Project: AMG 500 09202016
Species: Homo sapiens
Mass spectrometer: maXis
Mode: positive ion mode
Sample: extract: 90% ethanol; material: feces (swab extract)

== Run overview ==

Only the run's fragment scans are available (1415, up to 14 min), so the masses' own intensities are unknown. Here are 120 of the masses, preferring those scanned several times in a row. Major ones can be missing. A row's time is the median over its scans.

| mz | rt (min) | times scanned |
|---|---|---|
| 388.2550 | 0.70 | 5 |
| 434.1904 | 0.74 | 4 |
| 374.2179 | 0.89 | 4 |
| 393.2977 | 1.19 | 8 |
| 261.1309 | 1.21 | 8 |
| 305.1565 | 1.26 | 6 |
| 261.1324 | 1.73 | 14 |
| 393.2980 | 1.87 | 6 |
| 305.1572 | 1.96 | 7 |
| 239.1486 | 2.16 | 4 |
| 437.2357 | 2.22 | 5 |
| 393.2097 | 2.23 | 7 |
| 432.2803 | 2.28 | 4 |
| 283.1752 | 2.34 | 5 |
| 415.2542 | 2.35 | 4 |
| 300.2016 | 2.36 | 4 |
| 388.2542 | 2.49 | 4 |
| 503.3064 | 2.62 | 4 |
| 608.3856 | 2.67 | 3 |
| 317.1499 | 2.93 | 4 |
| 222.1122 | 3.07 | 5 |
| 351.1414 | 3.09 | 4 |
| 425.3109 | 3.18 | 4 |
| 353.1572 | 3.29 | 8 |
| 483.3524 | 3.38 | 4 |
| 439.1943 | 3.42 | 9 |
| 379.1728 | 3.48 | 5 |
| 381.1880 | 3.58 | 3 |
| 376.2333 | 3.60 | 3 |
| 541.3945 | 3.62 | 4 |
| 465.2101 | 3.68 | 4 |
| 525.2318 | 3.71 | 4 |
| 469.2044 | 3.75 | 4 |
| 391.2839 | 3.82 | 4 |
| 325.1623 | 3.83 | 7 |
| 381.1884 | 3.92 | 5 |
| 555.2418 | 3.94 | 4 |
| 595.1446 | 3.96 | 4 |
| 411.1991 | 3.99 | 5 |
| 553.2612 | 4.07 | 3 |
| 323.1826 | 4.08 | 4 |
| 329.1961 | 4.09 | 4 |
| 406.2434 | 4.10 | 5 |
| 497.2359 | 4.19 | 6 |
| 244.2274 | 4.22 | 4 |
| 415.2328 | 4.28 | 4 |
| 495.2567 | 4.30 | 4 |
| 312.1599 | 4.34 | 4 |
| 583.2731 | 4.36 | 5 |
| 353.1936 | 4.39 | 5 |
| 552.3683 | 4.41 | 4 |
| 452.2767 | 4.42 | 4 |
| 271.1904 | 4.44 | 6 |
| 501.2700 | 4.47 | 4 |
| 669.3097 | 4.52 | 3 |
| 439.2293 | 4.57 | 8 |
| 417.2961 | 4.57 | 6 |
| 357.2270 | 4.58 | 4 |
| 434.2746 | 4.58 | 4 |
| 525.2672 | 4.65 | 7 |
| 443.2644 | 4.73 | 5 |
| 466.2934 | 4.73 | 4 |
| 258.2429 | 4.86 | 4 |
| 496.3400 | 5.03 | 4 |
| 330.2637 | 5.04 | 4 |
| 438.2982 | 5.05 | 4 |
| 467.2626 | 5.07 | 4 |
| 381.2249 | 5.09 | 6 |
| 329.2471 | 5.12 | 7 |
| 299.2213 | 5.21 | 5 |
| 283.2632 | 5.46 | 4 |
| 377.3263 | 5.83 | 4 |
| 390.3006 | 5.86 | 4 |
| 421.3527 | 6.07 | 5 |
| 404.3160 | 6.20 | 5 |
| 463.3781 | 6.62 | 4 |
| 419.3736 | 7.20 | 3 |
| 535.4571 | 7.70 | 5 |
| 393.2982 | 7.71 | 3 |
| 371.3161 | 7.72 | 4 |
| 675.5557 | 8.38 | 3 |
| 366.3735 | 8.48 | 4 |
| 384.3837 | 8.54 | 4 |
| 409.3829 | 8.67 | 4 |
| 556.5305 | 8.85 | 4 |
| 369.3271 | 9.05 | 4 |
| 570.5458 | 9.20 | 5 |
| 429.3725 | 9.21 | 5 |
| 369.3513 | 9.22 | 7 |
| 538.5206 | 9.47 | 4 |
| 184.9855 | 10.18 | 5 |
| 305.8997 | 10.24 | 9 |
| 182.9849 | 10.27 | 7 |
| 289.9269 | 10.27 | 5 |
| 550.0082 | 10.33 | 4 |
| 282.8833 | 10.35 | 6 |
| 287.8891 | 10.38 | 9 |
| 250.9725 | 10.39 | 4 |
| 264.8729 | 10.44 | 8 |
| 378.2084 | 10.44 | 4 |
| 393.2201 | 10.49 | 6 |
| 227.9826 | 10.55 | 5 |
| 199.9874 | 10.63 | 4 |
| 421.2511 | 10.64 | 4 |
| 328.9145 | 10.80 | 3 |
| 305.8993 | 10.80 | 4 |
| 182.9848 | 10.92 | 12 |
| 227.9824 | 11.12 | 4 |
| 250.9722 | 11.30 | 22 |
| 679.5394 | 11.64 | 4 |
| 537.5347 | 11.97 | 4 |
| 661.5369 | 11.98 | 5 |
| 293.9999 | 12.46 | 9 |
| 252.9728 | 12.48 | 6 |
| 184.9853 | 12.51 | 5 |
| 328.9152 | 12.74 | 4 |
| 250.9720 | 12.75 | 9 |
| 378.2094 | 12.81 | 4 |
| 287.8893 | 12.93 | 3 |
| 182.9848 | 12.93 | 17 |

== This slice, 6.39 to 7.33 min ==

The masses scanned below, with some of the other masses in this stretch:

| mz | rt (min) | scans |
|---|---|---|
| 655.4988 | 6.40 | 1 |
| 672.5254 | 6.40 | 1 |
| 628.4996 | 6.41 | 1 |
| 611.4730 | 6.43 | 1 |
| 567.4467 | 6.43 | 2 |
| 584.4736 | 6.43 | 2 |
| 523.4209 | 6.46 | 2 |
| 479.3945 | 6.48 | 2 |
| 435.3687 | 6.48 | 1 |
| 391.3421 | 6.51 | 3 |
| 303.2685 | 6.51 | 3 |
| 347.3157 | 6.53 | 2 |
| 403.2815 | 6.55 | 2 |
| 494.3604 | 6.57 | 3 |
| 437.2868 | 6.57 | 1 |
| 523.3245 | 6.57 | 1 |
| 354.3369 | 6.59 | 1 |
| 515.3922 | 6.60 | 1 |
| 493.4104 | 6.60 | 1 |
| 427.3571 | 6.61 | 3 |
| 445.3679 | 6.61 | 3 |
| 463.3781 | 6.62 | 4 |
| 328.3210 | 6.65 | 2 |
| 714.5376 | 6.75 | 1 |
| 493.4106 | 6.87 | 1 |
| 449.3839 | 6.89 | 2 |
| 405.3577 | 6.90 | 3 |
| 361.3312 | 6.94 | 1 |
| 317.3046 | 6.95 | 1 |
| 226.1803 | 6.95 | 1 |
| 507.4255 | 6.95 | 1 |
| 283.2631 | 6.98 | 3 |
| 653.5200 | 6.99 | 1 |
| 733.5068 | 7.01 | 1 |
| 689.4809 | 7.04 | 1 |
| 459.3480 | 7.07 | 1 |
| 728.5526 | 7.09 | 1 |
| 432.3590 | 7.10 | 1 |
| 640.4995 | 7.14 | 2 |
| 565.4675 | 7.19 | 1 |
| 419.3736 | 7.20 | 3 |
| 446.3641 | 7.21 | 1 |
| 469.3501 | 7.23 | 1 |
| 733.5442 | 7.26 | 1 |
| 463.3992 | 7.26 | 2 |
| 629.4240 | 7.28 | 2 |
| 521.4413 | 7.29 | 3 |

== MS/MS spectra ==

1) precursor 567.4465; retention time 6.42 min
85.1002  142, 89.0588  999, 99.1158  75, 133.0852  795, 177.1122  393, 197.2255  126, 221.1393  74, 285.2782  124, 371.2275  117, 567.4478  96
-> Ion C30H63O9+, likely [M+H]+ of C30H62O9; structure open. Likely class: Organooxygen compounds.
Chance of each structure for C30H62O9 [M+H]+:
- 49% CCCCCCCCCCCCCCOCCOCCOCCOCCOCCOCCOCCOCCO
- 51% other
Fragment ions:
- m/z 567.4478 C30H63O9+ (precursor)
- m/z 285.2782 C18H37O2+
- m/z 197.2255 C14H29+
- m/z 133.0852 C6H13O3+
- m/z 99.1158 C7H15+
- m/z 89.0588 C4H9O2+
- m/z 85.1002 C6H13+

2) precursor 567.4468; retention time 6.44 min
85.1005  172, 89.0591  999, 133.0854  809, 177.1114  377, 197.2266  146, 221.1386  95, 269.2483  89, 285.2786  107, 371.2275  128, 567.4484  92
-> Ion C30H63O9+, likely [M+H]+ of C30H62O9; structure open.
Chance of each structure for C30H62O9 [M+H]+:
- 49% CCCCCCCCCCCCCCOCCOCCOCCOCCOCCOCCOCCOCCO
- 51% other
Fragment ions:
- m/z 567.4484 C30H63O9+ (precursor)
- m/z 285.2786 C18H37O2+
- m/z 177.1114 C8H17O4+
- m/z 133.0854 C6H13O3+
- m/z 89.0591 C4H9O2+
- m/z 85.1005 C6H13+

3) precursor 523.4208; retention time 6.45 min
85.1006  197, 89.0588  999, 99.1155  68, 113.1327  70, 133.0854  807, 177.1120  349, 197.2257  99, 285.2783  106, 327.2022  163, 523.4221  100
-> Ion C28H59O8+, likely [M+H]+ of C28H58O8; structure open.
Chance of each structure for C28H58O8 [M+H]+:
- 45% CCCCCCCCCCCCCCOCCOCCOCCOCCOCCOCCOCCO
- 55% other
Fragment ions:
- m/z 523.4221 C28H59O8+ (precursor)
- m/z 285.2783 C18H37O2+
- m/z 197.2257 C14H29+
- m/z 113.1327 C8H17+
- m/z 99.1155 C7H15+
- m/z 85.1006 C6H13+

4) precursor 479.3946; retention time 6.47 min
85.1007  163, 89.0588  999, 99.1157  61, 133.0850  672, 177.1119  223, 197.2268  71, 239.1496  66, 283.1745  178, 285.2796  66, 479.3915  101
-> Ion C26H55O7+, likely [M+H]+ of C26H54O7; structure open.
Chance of each structure for C26H54O7 [M+H]+:
- 47% 3,6,9,12,15,18-Hexaoxadotriacontan-1-ol, CCCCCCCCCCCCCCOCCOCCOCCOCCOCCOCCO
- 53% other
Fragment ions:
- m/z 479.3915 C26H55O7+ (precursor)
- m/z 283.1745 C12H27O7+
- m/z 99.1157 C7H15+
- m/z 85.1007 C6H13+

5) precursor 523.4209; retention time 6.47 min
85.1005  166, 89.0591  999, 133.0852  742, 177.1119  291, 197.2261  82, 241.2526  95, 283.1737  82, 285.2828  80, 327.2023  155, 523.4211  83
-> Ion C28H59O8+, likely [M+H]+ of C28H58O8; structure open.
Chance of each structure for C28H58O8 [M+H]+:
- 45% CCCCCCCCCCCCCCOCCOCCOCCOCCOCCOCCOCCO
- 55% other
Fragment ions:
- m/z 523.4211 C28H59O8+ (precursor)
- m/z 283.1737 C12H27O7+
- m/z 197.2261 C14H29+
- m/z 85.1005 C6H13+

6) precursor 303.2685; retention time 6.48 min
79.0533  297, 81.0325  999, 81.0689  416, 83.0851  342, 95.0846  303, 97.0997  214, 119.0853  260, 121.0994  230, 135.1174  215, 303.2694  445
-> The ion is C21H35O+.
Chance of each structure for C21H34O [M+H]+:
- 11% 2-[(8Z,11Z)-heptadeca-8,11-dienyl]furan, CCCCCC=CCC=CCCCCCCCc1ccco1
- 89% other
Fragment ions:
- m/z 303.2694 C21H35O+ (precursor)
- m/z 119.0853 C9H11+
- m/z 97.0997 C7H13+
- m/z 95.0846 C7H11+
- m/z 83.0851 C6H11+
- m/z 81.0689 C6H9+
- m/z 81.0325 C5H5O+
- m/z 79.0533 C6H7+

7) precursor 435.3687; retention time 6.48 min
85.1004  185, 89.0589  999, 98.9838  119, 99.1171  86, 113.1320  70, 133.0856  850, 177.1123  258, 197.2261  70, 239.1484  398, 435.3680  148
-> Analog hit: Laureth-5 | CCCCCCCCCCCCOCCOCCOCCOCCOCCO | [M+H]+ | delta +28.0313 | +C2H4. Formula C24H50O6, [M+H]+. Most simply C2H4 more (chain two carbons longer, or two methyls), position undetermined. The scaffold is a hypothesis.
Fragment ions:
- m/z 435.3680 C24H51O6+ (precursor)
- m/z 239.1484 C10H23O6+
- m/z 197.2261 C14H29+
- m/z 113.1320 C8H17+
- m/z 99.1171 C7H15+
- m/z 85.1004 C6H13+

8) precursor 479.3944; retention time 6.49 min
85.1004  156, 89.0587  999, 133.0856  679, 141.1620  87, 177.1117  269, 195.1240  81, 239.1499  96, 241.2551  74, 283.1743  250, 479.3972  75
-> Ion C26H55O7+, likely [M+H]+ of C26H54O7; structure open.
Chance of each structure for C26H54O7 [M+H]+:
- 47% 3,6,9,12,15,18-Hexaoxadotriacontan-1-ol, CCCCCCCCCCCCCCOCCOCCOCCOCCOCCOCCO
- 53% other
Fragment ions:
- m/z 479.3972 C26H55O7+ (precursor)
- m/z 283.1743 C12H27O7+
- m/z 85.1004 C6H13+

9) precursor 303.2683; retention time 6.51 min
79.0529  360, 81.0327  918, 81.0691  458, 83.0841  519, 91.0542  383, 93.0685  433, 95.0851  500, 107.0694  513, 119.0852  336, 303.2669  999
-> The ion is C21H35O+. This ion alone may not settle the call.
Fragment ions:
- m/z 303.2669 C21H35O+ (precursor)
- m/z 119.0852 C9H11+
- m/z 95.0851 C7H11+
- m/z 93.0685 C7H9+
- m/z 91.0542 C7H7+
- m/z 83.0841 C6H11+
- m/z 81.0691 C6H9+
- m/z 81.0327 C5H5O+
- m/z 79.0529 C6H7+

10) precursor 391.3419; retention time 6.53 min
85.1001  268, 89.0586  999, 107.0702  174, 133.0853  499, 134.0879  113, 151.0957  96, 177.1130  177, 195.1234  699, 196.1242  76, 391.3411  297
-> [M+H]+ of C22H46O5; a weak lead is 2-[2-[2-(2-tetradecoxyethoxy)ethoxy]ethoxy]ethanol, CCCCCCCCCCCCCCOCCOCCOCCOCCO or something close to it.
Fragment ions:
- m/z 391.3411 C22H47O5+ (precursor)
- m/z 151.0957 C6H15O4+
- m/z 107.0702 C4H11O3+
- m/z 85.1001 C6H13+

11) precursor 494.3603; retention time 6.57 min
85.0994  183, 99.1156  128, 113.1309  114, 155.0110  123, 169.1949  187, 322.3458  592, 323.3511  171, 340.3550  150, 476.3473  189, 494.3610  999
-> Losses from the precursor: H2O to 476.3473. Fragments with one fitting formula: 169.1949 C12H25+, 99.1156 C7H15+. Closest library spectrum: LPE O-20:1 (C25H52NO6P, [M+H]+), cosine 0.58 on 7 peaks; too weak to name it. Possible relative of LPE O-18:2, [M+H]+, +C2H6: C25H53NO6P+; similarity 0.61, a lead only.

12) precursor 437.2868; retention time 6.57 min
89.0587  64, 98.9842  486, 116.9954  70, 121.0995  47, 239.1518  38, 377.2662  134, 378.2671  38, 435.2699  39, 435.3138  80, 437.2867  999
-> Ion formula probably C23H42NaO6+. A better scan would help confirm this.
Fragment ions:
- m/z 437.2867 C23H42NaO6+ (precursor)
- m/z 377.2662 C23H37O4+

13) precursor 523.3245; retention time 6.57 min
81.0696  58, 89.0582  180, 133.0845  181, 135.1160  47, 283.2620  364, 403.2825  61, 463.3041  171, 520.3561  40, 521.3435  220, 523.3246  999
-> Fragments with one fitting formula: 135.1160 C10H15+, 81.0696 C6H9+.

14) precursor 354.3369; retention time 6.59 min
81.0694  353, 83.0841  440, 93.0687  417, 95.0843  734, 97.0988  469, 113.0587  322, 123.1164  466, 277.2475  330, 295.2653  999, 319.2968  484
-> The ion is C22H44NO2+.

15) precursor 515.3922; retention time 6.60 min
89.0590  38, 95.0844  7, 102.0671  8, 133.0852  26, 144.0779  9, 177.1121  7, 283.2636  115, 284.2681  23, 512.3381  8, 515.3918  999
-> Ion formula probably C27H56NaO7+. This ion alone may not settle the call.

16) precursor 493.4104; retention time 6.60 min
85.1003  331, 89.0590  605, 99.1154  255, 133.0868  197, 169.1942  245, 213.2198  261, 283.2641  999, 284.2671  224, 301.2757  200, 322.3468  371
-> Ion C27H57O7+, likely [M+H]+ of C27H56O7; structure open. A better scan would help confirm this.
Chance of each structure for C27H56O7 [M+H]+:
- 36% CCCCCCCCCCCCCCCOCCOCCOCCOCCOCCOCCO
- 64% other
Fragment ions:
- m/z 213.2198 C14H29O+
- m/z 169.1942 C12H25+
- m/z 99.1154 C7H15+
- m/z 85.1003 C6H13+

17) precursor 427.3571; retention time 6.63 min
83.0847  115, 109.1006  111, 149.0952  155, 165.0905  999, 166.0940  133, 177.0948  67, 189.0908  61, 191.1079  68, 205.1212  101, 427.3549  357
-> The ion is C29H47O2+.
Chance of each structure for C29H46O2 [M+H]+:
- 36% CC(C)=CCCC(C)=CCCC(C)CCCC1(C)CCc2c(C)c(O)c(C)c(C)c2O1
- 64% other
Fragment ions:
- m/z 427.3549 C29H47O2+ (precursor)
- m/z 205.1212 C13H17O2+
- m/z 189.0908 C12H13O2+
- m/z 165.0905 C10H13O2+
- m/z 149.0952 C10H13O+
- m/z 109.1006 C8H13+
- m/z 83.0847 C6H11+

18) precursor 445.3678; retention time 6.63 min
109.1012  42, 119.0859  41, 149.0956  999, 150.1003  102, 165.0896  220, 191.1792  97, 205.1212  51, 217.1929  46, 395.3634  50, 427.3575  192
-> The ion is C29H49O3+. Likely class: Prenol lipids.
Fragment ions:
- m/z 217.1929 C16H25+
- m/z 205.1212 C13H17O2+
- m/z 191.1792 C14H23+
- m/z 165.0896 C10H13O2+
- m/z 149.0956 C10H13O+
- m/z 109.1012 C8H13+

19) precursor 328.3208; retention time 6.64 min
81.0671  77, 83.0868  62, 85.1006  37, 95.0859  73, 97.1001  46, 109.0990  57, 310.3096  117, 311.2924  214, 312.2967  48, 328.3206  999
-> [M+H]+ of C20H41NO2; a weak lead is NAE 18:0, CCCCCCCCCCCCCCCCCC(=O)NCCO or something close to it.
Fragment ions:
- m/z 328.3206 C20H42NO2+ (precursor)
- m/z 311.2924 C20H39O2+
- m/z 310.3096 C20H40NO+
- m/z 97.1001 C7H13+
- m/z 95.0859 C7H11+
- m/z 85.1006 C6H13+

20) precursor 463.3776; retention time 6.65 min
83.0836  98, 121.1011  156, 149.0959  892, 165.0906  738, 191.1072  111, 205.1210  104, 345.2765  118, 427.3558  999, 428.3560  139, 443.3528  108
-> The ion is C29H51O4+.
Chance of each structure for C29H50O4 [M+H]+:
- 5% Alpha-Tocospiro A, CC(=O)C1(O)C(C)=C(C)C(=O)C12CCC(C)(CCCC(C)CCCC(C)CCCC(C)C)O2
- 4% CC1=C(C)C(=O)C(CCC(C)(O)CCCC(C)CCCC(C)CCCC(C)CO)=C(C)C1=O
- 4% Cc1c(C)c2c(c(C)c1O)CCC(C)(CCCC(C)CC(O)CC(C)CCCC(C)(C)O)O2
- 3% Cc1c(C)c2c(c(C)c1O)CCC(C)(CCCC(C)CCCC(C)(O)CCCC(C)(C)O)O2
- 84% other
Fragment ions:
- m/z 427.3558 C29H47O2+
- m/z 345.2765 C23H37O2+
- m/z 205.1210 C13H17O2+
- m/z 165.0906 C10H13O2+
- m/z 149.0959 C10H13O+
- m/z 121.1011 C9H13+

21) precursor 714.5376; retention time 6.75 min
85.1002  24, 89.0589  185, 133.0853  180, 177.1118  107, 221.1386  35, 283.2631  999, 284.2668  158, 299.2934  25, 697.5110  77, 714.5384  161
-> The ion is C36H76NO12+.

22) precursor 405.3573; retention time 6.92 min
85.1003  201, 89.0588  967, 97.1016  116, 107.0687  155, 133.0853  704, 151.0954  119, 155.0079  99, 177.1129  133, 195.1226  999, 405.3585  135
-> [M+H]+ of C23H48O5; a weak lead is 2-[2-[2-(2-pentadecoxyethoxy)ethoxy]ethoxy]ethanol, CCCCCCCCCCCCCCCOCCOCCOCCOCCO or something close to it. A better scan would help confirm this.
Fragment ions:
- m/z 405.3585 C23H49O5+ (precursor)
- m/z 195.1226 C8H19O5+
- m/z 151.0954 C6H15O4+
- m/z 97.1016 C7H13+
- m/z 85.1003 C6H13+

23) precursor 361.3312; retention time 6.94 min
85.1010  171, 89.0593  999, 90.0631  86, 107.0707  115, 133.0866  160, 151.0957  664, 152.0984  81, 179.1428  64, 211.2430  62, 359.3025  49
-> Ion formula probably C21H45O4+. This spectrum alone may not be enough to confirm it.
Chance of each structure for C21H44O4 [M+H]+:
- 35% 2-[2-(2-pentadecoxyethoxy)ethoxy]ethanol, CCCCCCCCCCCCCCCOCCOCCOCCO
- 65% other
Fragment ions:
- m/z 179.1428 C12H19O+
- m/z 151.0957 C6H15O4+
- m/z 85.1010 C6H13+

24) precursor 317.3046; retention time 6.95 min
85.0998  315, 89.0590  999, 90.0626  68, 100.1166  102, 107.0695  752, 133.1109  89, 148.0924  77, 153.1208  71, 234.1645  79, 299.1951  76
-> Ion formula probably C19H41O3+. A better scan would help confirm this.
Chance of each structure for C19H40O3 [M+H]+:
- 9% 2-methoxy-3-pentadecoxypropan-1-ol, CCCCCCCCCCCCCCCOCC(CO)OC
- 3% 2-(2-pentadecoxyethoxy)ethanol, CCCCCCCCCCCCCCCOCCOCCO
- 3% 2-[2-(2,6,8,10-tetramethylundecan-4-yloxy)ethoxy]ethanol, CC(C)CC(C)CC(C)CC(CC(C)C)OCCOCCO
- 85% other
Fragment ions:
- m/z 107.0695 C4H11O3+
- m/z 85.0998 C6H13+

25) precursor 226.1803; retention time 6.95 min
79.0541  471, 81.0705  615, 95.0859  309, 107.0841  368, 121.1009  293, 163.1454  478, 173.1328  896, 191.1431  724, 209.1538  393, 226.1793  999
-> The ion is C13H24NO2+. A better scan would help confirm this.

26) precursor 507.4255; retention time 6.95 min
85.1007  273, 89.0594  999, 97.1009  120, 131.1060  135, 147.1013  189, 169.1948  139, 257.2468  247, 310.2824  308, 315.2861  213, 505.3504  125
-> Ion C28H59O7+, likely [M+H]+ of C28H58O7; structure open. Likely class: Organooxygen compounds.
Fragment ions:
- m/z 257.2468 C16H33O2+
- m/z 169.1948 C12H25+
- m/z 147.1013 C7H15O3+
- m/z 131.1060 C7H15O2+
- m/z 97.1009 C7H13+
- m/z 85.1007 C6H13+

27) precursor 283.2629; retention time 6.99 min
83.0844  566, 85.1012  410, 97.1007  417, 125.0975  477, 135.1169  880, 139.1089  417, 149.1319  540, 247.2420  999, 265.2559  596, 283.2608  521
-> The ion is C18H35O2+. A better scan would help confirm this.

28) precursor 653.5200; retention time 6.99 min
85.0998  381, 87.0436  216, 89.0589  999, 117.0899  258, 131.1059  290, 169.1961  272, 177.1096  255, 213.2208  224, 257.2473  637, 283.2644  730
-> Ion C35H73O10+, likely [M+H]+ of C35H72O10; structure open.
Fragment ions:
- m/z 257.2473 C16H33O2+
- m/z 213.2208 C14H29O+
- m/z 131.1059 C7H15O2+
- m/z 117.0899 C6H13O2+
- m/z 87.0436 C4H7O2+
- m/z 85.0998 C6H13+

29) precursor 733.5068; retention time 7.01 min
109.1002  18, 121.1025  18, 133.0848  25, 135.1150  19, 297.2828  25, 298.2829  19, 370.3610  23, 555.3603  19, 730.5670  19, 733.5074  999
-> Fragments with one fitting formula: 109.1002 C8H13+.

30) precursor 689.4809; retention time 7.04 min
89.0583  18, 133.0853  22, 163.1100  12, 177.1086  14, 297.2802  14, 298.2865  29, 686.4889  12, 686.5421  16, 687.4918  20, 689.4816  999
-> Fragments with one fitting formula: 133.0853 C6H13O3+.

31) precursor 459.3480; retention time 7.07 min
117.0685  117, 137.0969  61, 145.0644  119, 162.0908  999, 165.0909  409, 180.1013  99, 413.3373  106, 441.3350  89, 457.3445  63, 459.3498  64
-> Ion formula probably C29H47O4+. Some main peaks are unassigned, so the spectrum may be mixed.

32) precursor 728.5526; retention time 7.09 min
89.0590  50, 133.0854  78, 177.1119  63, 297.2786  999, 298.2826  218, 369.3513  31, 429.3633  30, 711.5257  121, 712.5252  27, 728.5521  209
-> Ion C37H78NO12+, likely [M+NH4]+ of C37H74O12; structure open.
Chance of each structure for C37H74O12 [M+NH4]+:
- 19% CCCCCCCCCCCCCCCCC(=O)OCCOCCOCCOCCOCCOCCOCCOCCOCCOCCO (in silico)
- 81% other
Fragment ions:
- m/z 728.5521 C37H78NO12+ (precursor)
- m/z 297.2786 C19H37O2+
- m/z 177.1119 C8H17O4+
- m/z 133.0854 C6H13O3+
- m/z 89.0590 C4H9O2+

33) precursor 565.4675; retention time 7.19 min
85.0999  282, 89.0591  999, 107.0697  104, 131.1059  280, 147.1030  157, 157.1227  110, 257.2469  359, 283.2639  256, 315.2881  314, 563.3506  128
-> Ion C31H65O8+, likely [M+H]+ of C31H64O8; structure open.
Chance of each structure for C31H64O8 [M+H]+:
- 44% CCCCCCCCCCCCOCC(C)OCC(C)OCC(C)OCC(C)OCC(C)OCCOCCO
- 56% other
Fragment ions:
- m/z 315.2881 C19H39O3+
- m/z 257.2469 C16H33O2+
- m/z 131.1059 C7H15O2+
- m/z 107.0697 C4H11O3+
- m/z 85.0999 C6H13+

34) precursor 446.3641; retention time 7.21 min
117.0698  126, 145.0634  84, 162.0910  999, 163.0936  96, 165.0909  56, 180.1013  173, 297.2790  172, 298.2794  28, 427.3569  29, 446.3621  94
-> Ion formula probably C28H48NO3+.
Fragment ions:
- m/z 446.3621 C28H48NO3+ (precursor)
- m/z 180.1013 C10H14NO2+
- m/z 165.0909 C10H13O2+
- m/z 162.0910 C10H12NO+
- m/z 145.0634 C10H9O+
- m/z 117.0698 C9H9+

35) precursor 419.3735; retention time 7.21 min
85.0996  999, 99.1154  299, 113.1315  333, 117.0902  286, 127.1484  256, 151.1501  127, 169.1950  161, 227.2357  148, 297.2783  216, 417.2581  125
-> Fragments with one fitting formula: 117.0902 C6H13O2+, 113.1315 C8H17+.

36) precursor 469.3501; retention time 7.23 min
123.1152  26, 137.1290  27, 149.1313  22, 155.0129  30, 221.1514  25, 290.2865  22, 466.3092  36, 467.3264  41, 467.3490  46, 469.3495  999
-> Ion formula probably C27H49O6+. A better scan would help confirm this.

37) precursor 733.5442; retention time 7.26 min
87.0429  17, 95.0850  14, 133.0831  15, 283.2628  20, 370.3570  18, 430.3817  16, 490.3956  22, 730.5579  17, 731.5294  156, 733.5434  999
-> Fragments with one fitting formula: 95.0850 C7H11+, 87.0429 C4H7O2+.

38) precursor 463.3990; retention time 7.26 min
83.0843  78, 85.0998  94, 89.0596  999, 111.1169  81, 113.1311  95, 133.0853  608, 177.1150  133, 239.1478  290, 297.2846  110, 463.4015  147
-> [M+H]+ of C26H54O6; a weak lead is 2-[2-[2-[2-(2-hexadecoxyethoxy)ethoxy]ethoxy]ethoxy]ethanol, CCCCCCCCCCCCCCCCOCCOCCOCCOCCOCCO or something close to it. Likely class: Organooxygen compounds.
Chance of each structure for C26H54O6 [M+H]+:
- 42% 2-[2-[2-[2-(2-hexadecoxyethoxy)ethoxy]ethoxy]ethoxy]ethanol, CCCCCCCCCCCCCCCCOCCOCCOCCOCCOCCO
- 58% other
Fragment ions:
- m/z 463.4015 C26H55O6+ (precursor)
- m/z 239.1478 C10H23O6+
- m/z 113.1311 C8H17+
- m/z 111.1169 C8H15+
- m/z 85.0998 C6H13+
- m/z 83.0843 C6H11+

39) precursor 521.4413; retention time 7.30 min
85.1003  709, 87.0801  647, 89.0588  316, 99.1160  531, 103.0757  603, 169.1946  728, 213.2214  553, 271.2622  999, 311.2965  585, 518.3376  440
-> Fragments with one fitting formula: 169.1946 C12H25+, 99.1160 C7H15+, 89.0588 C4H9O2+, 87.0801 C5H11O+, 85.1003 C6H13+. Ranked ion formulas (unconfirmed): C29H61O7+ 0.22.

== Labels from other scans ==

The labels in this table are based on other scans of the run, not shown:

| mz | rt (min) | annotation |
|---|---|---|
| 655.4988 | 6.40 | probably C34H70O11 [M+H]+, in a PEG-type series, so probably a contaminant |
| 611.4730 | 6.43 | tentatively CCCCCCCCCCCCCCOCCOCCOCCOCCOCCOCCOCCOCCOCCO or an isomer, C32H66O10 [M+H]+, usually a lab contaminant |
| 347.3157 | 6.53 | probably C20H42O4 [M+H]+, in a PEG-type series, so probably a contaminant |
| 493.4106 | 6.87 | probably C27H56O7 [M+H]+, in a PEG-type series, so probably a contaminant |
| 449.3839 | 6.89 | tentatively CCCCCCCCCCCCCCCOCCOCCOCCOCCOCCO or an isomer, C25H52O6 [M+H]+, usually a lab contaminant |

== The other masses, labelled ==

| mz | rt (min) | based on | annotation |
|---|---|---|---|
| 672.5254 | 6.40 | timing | probably [M+NH4]+ of the molecule that gives 655.4988 (C34H70O11), in a PEG-type series, so probably a contaminant |
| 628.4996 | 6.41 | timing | probably [M+NH4]+ of the molecule that gives 611.4730 (tentatively CCCCCCCCCCCCCCOCCOCCOCCOCCOCCOCCOCCOCCOCCO or an isomer), usually a lab contaminant |
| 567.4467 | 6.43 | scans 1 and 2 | probably C30H62O9 [M+H]+, in a PEG-type series, so probably a contaminant |
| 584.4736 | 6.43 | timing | probably [M+NH4]+ of the molecule that gives 567.4467 (C30H62O9), in a PEG-type series, so probably a contaminant |
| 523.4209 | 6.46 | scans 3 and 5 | probably C28H58O8 [M+H]+, in a PEG-type series, so probably a contaminant |
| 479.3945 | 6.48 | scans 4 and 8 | probably C26H54O7 [M+H]+, in a PEG-type series, so probably a contaminant |
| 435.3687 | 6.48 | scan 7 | probably C24H50O6 [M+H]+, in a PEG-type series, so probably a contaminant |
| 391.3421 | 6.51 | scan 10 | tentatively 2-[2-[2-(2-tetradecoxyethoxy)ethoxy]ethoxy]ethanol or an isomer, C22H46O5 [M+H]+, usually a lab contaminant |
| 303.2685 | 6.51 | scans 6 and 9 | C21H35O+ |
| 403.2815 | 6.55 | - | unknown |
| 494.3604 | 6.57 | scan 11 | unknown |
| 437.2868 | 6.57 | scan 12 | tentatively C23H42NaO6+ |
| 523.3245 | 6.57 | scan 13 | unknown |
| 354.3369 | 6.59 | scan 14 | probably C22H44NO2+ |
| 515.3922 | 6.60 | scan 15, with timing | probably [M+Na]+ of the molecule that gives 493.4104 (C27H56O7), in a PEG-type series, so probably a contaminant |
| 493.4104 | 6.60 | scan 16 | probably C27H56O7 [M+H]+, in a PEG-type series, so probably a contaminant |
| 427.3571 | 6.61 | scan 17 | C29H47O2+ |
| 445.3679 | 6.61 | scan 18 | C29H49O3+ |
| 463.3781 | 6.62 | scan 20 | C29H51O4+ |
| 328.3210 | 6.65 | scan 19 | tentatively NAE 18:0 or an isomer, C20H41NO2 [M+H]+ |
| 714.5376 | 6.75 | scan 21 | probably C36H76NO12+ |
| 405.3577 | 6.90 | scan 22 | tentatively 2-[2-[2-(2-pentadecoxyethoxy)ethoxy]ethoxy]ethanol or an isomer, C23H48O5 [M+H]+, usually a lab contaminant |
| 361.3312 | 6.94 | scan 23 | tentatively C21H45O4+, in a PEG-type series, so probably a contaminant |
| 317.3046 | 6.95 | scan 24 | tentatively C19H41O3+, in a PEG-type series, so probably a contaminant |
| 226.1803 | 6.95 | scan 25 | probably C13H24NO2+ |
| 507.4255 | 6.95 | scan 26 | probably C28H58O7 [M+H]+ |
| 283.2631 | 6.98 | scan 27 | probably C18H35O2+ |
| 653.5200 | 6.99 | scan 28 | probably C35H72O10 [M+H]+ |
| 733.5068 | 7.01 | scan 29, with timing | probably [M+Na]+ of the molecule that gives 728.5526 (C37H74O12) |
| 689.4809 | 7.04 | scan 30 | unknown |
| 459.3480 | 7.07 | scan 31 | tentatively C29H47O4+ (the spectrum may be mixed) |
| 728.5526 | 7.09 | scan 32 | probably C37H74O12 [M+NH4]+ |
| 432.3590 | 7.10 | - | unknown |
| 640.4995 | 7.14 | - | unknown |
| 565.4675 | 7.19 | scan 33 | probably C31H64O8 [M+H]+ |
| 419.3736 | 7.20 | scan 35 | unknown |
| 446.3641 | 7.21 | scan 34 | tentatively C28H48NO3+ |
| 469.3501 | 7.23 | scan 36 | tentatively C27H49O6+ |
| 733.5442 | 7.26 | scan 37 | unknown |
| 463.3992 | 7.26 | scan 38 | tentatively 2-[2-[2-[2-(2-hexadecoxyethoxy)ethoxy]ethoxy]ethoxy]ethanol or an isomer, C26H54O6 [M+H]+, usually a lab contaminant |
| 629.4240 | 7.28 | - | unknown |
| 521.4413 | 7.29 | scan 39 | unknown |

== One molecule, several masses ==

- At 6.40 min, 2 masses probably come from one molecule, C34H70O11, in a PEG-type series, so probably a contaminant: 655.4988 [M+H]+ and 672.5254 [M+NH4]+.
- At 6.43 min, 2 masses probably come from one molecule, tentatively CCCCCCCCCCCCCCOCCOCCOCCOCCOCCOCCOCCOCCOCCO or an isomer (C32H66O10), usually a lab contaminant: 611.4730 [M+H]+ and 628.4996 [M+NH4]+.
- At 6.43 min, 2 masses probably come from one molecule, C30H62O9, in a PEG-type series, so probably a contaminant: 567.4467 [M+H]+ and 584.4736 [M+NH4]+.
- At 6.60 min, 2 masses probably come from one molecule, C27H56O7, in a PEG-type series, so probably a contaminant: 493.4104 [M+H]+ and 515.3922 [M+Na]+.
- At 7.09 min, 2 masses probably come from one molecule, C37H74O12: 728.5526 [M+NH4]+ and 733.5068 [M+Na]+.